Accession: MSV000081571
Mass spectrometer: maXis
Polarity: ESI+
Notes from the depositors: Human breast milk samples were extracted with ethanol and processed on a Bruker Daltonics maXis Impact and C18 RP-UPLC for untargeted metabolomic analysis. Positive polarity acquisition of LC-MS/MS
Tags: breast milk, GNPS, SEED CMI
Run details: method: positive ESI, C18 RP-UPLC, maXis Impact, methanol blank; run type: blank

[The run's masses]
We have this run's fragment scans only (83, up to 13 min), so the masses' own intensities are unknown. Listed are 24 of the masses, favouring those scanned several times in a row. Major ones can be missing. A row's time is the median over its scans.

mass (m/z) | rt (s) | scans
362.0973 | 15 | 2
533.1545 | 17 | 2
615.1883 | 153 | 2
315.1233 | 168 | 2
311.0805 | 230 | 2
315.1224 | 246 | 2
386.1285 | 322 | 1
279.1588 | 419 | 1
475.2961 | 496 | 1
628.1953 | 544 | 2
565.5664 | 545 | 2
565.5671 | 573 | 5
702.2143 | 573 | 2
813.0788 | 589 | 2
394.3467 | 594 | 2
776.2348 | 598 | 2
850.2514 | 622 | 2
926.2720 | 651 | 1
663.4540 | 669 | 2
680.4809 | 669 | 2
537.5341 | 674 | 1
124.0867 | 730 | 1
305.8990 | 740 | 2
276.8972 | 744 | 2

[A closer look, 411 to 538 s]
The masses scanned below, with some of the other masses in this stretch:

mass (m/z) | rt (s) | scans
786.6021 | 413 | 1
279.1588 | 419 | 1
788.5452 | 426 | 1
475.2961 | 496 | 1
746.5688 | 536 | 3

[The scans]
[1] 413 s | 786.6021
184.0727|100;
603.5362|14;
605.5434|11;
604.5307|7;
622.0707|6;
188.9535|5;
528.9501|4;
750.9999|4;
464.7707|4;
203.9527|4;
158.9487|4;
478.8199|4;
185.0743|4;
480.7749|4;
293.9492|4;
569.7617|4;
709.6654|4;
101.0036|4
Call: phosphatidylcholine; PC 36:2; C44H84NO8P; [M+H]+.
Assigned peaks: 604.5307 C38H70NO4+ (C6H15O4P lost) | 603.5362 C39H71O4+ (C5H14NO4P lost) | 184.0727 C5H15NO4P+ | 158.9487 C4O5P+

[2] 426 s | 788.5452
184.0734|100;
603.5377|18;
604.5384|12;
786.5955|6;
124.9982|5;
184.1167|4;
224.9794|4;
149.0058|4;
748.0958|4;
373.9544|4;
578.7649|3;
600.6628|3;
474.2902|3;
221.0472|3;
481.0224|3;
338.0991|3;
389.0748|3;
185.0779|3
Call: C42H79NO10P+; most likely C42H78NO10P as [M+H]+. No structure assigned. Estimated probability 0.94.
Assigned peaks: 603.5377 C39H71O4+ (C3H8NO6P lost) | 184.0734 C5H15NO4P+

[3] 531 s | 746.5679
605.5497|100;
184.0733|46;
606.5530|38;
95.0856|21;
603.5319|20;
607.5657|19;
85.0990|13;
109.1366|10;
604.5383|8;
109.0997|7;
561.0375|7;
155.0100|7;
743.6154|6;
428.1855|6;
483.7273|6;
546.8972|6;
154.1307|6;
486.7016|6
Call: Ion formula C41H81NO8P+; adduct and structure open. Estimated probability 1.00.
Assigned peaks: 607.5657 C39H75O4+ (C2H6NO4P lost) | 605.5497 C39H73O4+ (C2H8NO4P lost) | 603.5319 C39H71O4+ | 184.0733 C5H15NO4P+ | 155.0100 C3H8O5P+ | 95.0856 C7H11+

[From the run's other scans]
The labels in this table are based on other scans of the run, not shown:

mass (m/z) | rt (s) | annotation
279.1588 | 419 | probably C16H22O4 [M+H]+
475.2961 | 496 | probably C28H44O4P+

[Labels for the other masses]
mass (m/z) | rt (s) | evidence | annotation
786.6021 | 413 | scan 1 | PC 36:2, C44H84NO8P [M+H]+
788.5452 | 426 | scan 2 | probably C42H78NO10P [M+H]+
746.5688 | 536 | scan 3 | C41H81NO8P+